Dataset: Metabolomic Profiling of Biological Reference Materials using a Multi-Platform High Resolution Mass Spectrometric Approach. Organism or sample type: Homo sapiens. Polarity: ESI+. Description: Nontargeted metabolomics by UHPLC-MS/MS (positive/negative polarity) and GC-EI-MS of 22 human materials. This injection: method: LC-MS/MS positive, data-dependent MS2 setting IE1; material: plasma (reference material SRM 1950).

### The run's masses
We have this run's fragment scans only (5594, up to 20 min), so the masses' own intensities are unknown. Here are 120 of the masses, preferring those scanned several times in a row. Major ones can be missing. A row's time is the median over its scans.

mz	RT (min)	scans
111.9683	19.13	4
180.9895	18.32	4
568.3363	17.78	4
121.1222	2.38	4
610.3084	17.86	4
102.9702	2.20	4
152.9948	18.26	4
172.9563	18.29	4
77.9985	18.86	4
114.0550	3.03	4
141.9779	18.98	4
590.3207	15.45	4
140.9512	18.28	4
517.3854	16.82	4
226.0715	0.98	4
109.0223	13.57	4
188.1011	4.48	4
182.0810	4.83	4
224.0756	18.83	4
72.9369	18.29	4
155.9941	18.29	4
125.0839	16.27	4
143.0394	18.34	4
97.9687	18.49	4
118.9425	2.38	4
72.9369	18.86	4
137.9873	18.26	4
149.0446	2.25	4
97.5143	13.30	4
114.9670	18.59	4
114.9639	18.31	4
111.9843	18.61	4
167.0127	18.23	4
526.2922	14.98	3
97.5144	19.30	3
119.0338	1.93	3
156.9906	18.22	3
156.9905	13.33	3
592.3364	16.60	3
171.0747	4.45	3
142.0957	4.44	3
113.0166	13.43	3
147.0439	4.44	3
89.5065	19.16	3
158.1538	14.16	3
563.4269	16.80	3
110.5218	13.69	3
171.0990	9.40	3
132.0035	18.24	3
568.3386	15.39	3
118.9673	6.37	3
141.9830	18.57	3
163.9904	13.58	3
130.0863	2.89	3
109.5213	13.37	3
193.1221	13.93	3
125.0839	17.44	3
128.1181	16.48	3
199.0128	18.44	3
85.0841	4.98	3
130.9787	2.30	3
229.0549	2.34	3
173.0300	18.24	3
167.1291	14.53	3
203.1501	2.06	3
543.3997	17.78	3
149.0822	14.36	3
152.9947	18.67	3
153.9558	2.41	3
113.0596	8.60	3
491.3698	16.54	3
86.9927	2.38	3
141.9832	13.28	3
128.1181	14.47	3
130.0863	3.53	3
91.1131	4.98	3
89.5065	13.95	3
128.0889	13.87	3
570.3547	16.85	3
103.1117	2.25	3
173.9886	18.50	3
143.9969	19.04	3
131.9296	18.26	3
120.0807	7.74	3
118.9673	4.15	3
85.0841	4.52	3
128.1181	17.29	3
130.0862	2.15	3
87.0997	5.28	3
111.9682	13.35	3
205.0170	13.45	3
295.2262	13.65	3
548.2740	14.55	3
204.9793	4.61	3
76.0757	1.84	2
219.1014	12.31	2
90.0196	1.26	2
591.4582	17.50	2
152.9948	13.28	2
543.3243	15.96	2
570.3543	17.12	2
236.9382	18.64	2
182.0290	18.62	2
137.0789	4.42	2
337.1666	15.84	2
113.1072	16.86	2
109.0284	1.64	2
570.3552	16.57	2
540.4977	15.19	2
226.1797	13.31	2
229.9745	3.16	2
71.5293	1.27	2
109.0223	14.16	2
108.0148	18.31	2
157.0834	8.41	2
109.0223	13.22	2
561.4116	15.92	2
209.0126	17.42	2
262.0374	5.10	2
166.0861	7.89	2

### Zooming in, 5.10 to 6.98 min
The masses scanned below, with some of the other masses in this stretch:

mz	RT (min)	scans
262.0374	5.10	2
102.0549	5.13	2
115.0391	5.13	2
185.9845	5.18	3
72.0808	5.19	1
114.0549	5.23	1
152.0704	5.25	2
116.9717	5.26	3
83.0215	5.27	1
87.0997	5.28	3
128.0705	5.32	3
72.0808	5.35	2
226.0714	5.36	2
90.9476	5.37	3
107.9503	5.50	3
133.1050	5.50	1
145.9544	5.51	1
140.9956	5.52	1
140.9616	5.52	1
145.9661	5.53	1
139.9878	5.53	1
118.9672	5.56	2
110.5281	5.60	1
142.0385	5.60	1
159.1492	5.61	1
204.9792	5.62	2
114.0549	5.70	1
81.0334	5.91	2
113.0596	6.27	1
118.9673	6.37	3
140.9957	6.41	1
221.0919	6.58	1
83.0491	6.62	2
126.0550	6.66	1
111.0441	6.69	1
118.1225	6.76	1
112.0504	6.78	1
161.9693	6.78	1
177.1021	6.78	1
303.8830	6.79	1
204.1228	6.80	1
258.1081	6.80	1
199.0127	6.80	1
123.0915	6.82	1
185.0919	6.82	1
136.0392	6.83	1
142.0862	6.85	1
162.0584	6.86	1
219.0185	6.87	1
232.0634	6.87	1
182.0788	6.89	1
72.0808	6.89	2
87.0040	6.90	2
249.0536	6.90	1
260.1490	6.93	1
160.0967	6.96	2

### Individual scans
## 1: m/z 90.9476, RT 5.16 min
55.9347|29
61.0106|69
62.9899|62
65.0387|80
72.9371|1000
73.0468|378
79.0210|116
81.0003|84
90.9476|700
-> Mass differences fit H2O to 72.9371.

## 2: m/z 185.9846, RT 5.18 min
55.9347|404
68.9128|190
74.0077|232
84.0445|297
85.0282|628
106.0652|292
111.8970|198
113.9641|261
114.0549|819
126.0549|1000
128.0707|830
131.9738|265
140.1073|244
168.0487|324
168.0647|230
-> Probably not a sample metabolite as such: iron adduct ion, FeC5H8NO3+. A better scan would help confirm this. Estimated probability 0.89.

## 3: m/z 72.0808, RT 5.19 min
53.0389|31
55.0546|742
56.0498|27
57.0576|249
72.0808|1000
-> Likely formula C4H9N ([M+H]+, ion C4H10N+). Estimated probability 0.92.
Annotated peaks: 55.0546: C4H7+ (NH3 lost); 72.0808: C4H10N+ (precursor)
Ranked candidates: Pyrrolidine, C1CCNC1 as [M+H]+: 19%; 1-amino-2-methylpropan-2-ol, CC(C)(O)CN as [M+H-H2O]+: 5%; something else: 76%

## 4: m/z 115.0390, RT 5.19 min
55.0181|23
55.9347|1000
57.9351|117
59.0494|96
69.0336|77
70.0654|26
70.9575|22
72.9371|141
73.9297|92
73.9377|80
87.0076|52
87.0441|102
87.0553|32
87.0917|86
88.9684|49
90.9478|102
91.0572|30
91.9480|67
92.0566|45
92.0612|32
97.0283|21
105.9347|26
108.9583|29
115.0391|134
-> Ion formula C5H7O3+; adduct and structure open. A better scan would help confirm this. Some main peaks are unassigned, so the spectrum may be mixed.

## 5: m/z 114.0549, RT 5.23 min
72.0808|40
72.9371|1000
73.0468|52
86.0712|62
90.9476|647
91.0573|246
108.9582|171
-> Ion formula probably C5H8NO2+. Possibly formed in the source. Some main peaks are unassigned, so the spectrum may be mixed.

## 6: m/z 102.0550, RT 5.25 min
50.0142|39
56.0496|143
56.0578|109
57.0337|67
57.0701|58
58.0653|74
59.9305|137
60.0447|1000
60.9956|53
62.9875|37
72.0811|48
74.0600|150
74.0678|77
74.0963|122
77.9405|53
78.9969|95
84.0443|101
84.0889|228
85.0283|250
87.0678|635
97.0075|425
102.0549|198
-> Ion formula C4H8NO2+; adduct and structure open.

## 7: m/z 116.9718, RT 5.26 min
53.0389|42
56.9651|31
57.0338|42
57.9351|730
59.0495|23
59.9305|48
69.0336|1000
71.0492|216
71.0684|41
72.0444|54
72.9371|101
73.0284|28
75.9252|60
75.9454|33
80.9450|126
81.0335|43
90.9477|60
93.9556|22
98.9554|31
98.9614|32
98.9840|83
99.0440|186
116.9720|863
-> Reads as inorganic or metal-containing ion. A better scan would help confirm this. Estimated probability 0.78.

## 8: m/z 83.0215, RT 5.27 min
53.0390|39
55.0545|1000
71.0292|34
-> Likely formula CH4N2O ([M+Na]+, ion CH4N2NaO+).

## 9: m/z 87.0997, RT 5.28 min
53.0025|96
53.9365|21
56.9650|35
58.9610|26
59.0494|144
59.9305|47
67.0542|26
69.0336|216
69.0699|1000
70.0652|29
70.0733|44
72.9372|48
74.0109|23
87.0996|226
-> Ion formula C5H12N+; adduct and structure open. What was isolated is the M+1 isotope of that ion. Estimated probability 0.93.

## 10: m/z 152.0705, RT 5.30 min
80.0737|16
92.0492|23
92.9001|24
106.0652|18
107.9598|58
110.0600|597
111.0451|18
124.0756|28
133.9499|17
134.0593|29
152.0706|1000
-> [M+H]+ of C8H9NO2, probably Acetaminophen, CC(=O)Nc1ccc(O)cc1. Estimated probability 0.82.
Annotated peaks: 110.0600: C6H8NO+ (C2H2O lost); 124.0756: C7H10NO+ (CO lost); 134.0593: C8H8NO+ (H2O lost); 152.0706: C8H10NO2+ (precursor)
Ranked candidates for C8H9NO2 [M+H]+: Acetaminophen, CC(=O)Nc1ccc(O)cc1: 82%; something else: 18%

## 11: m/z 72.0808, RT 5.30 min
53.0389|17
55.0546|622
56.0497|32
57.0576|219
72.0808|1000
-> Likely formula C4H9N ([M+H]+, ion C4H10N+). Estimated probability 0.92.
Annotated peaks: 55.0546: C4H7+ (NH3 lost); 56.0497: C3H6N+ (CH4 lost); 72.0808: C4H10N+ (precursor)
Ranked candidates: Pyrrolidine, C1CCNC1 as [M+H]+: 19%; 1-amino-2-methylpropan-2-ol, CC(C)(O)CN as [M+H-H2O]+: 5%; something else: 76%

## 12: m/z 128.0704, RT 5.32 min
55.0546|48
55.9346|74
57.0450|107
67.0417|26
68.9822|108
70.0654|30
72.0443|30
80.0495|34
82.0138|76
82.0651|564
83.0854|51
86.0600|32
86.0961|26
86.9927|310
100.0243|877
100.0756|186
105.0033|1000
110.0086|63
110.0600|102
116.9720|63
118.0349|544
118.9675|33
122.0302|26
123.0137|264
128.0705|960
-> Ion formula probably C6H10NO2+.

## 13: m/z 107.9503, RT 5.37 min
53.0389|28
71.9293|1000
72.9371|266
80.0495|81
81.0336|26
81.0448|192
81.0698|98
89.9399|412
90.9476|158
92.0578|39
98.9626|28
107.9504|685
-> Reads as inorganic or metal-containing ion. Estimated probability 0.80.

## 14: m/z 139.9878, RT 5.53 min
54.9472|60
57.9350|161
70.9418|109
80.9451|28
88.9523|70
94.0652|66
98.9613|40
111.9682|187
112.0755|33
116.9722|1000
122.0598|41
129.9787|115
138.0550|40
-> Reads as inorganic or metal-containing ion. Estimated probability 0.80.

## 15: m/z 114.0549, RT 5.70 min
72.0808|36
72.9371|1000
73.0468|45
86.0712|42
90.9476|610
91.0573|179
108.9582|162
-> Ion formula C5H8NO2+; adduct and structure open. Possibly formed in the source. Some main peaks are unassigned, so the spectrum may be mixed.

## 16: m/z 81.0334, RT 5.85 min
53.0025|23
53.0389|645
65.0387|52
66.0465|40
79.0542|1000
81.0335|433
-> Ion formula C5H5O+; adduct and structure open.

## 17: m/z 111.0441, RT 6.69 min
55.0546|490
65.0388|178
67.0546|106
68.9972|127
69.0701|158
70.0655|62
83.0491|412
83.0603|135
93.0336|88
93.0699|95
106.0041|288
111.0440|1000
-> Mass differences fit CO to 83.0491, C3H6 to 68.9972, CO2 to 67.0546, CH2O2 to 65.0388. By mass alone: 93.0336 C6H5O+, 83.0491 C5H7O+, 67.0546 C5H7+, 65.0388 C5H5+, 55.0546 C4H7+.

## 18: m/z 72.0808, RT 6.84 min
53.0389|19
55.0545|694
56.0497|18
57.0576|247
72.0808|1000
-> Likely formula C4H9N ([M+H]+, ion C4H10N+). Estimated probability 0.92.
Annotated peaks: 55.0545: C4H7+ (NH3 lost); 72.0808: C4H10N+ (precursor)
Ranked candidates: Pyrrolidine, C1CCNC1 as [M+H]+: 38%; 1-amino-2-methylpropan-2-ol, CC(C)(O)CN as [M+H-H2O]+: 5%; something else: 57%

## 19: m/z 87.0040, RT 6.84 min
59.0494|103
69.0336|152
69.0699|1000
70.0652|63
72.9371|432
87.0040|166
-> No annotation.

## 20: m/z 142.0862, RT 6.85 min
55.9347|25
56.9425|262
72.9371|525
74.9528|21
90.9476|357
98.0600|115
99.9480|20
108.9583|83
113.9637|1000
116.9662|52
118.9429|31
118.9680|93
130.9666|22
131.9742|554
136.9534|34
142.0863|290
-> Ion formula probably C7H12NO2+. Some main peaks are unassigned, so the spectrum may be mixed.

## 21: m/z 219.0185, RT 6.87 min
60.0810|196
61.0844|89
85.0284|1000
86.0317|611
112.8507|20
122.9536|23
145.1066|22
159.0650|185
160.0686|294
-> By mass alone: 85.0284 C4H5O2+.

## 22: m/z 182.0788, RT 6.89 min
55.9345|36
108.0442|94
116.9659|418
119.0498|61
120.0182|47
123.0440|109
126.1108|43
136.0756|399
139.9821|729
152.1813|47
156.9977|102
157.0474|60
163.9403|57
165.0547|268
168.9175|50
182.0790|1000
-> By mass alone: 108.0442 C6H6NO+.

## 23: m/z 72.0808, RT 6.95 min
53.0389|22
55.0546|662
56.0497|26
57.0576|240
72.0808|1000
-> Likely formula C4H9N ([M+H]+, ion C4H10N+). Estimated probability 0.92.
Annotated peaks: 55.0546: C4H7+ (NH3 lost); 72.0808: C4H10N+ (precursor)
Ranked candidates: Pyrrolidine, C1CCNC1 as [M+H]+: 38%; 1-amino-2-methylpropan-2-ol, CC(C)(O)CN as [M+H-H2O]+: 5%; something else: 57%

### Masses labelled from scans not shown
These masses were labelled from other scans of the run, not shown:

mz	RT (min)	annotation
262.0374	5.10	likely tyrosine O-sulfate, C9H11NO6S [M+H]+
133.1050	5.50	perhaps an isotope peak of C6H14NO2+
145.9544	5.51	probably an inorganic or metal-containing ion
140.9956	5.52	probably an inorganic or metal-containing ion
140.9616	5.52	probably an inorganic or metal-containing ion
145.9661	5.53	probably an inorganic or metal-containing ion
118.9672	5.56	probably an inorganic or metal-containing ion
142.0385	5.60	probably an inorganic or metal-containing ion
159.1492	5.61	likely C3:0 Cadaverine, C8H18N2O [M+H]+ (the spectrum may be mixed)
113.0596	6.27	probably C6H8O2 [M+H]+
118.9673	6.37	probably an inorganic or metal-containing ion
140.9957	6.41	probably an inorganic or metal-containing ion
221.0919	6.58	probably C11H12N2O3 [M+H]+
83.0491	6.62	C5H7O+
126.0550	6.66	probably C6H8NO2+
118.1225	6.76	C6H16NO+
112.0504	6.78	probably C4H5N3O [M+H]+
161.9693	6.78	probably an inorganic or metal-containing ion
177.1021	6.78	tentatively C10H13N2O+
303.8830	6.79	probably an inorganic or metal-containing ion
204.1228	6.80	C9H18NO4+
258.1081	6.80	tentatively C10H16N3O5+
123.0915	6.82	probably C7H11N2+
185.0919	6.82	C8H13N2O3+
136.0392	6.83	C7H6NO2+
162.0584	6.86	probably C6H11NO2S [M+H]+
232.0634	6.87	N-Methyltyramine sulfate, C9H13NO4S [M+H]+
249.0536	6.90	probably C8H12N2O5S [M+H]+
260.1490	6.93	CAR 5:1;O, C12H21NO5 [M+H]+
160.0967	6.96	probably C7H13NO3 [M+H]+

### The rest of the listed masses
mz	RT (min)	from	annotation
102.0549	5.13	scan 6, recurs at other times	probably C4H8NO2+ (perhaps background, or a peak's tail)
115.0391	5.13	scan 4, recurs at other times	probably C5H7O3+ (the spectrum may be mixed) (perhaps background, or a peak's tail)
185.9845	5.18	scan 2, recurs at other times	probably an iron adduct ion (perhaps background, or a peak's tail)
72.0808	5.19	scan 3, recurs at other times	probably C4H9N [M+H]+ (perhaps background, or a peak's tail)
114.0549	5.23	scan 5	tentatively C5H8NO2+ (the spectrum may be mixed)
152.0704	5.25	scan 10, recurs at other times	likely Acetaminophen, C8H9NO2 [M+H]+ (perhaps background, or a peak's tail)
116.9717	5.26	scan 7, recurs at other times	probably an inorganic or metal-containing ion (perhaps background, or a peak's tail)
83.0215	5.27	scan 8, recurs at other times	probably CH4N2O [M+Na]+ (perhaps background, or a peak's tail)
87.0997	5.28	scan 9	perhaps an isotope peak of C5H12N+
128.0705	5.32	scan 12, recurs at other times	tentatively C6H10NO2+ (perhaps background, or a peak's tail)
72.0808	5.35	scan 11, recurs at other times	probably C4H9N [M+H]+ (perhaps background, or a peak's tail)
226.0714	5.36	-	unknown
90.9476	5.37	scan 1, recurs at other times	unknown (perhaps background, or a peak's tail)
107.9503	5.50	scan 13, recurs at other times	probably an inorganic or metal-containing ion (perhaps background, or a peak's tail)
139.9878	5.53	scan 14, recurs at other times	probably an inorganic or metal-containing ion (perhaps background, or a peak's tail)
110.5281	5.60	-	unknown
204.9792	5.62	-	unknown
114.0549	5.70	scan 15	probably C5H8NO2+ (the spectrum may be mixed)
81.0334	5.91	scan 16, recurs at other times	probably C5H5O+ (perhaps background, or a peak's tail)
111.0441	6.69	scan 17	unknown
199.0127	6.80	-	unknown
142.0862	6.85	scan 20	tentatively C7H12NO2+ (the spectrum may be mixed)
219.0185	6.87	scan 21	unknown
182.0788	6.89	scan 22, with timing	probably [M+Na]+ of the molecule that gives 160.0967 (C7H13NO3)
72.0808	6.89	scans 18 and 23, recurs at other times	probably C4H9N [M+H]+ (perhaps background, or a peak's tail)
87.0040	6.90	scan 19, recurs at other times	unknown (perhaps background, or a peak's tail)

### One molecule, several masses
- At 6.96 min, 2 masses probably come from one molecule, C7H13NO3: 160.0967 [M+H]+ and 182.0788 [M+Na]+.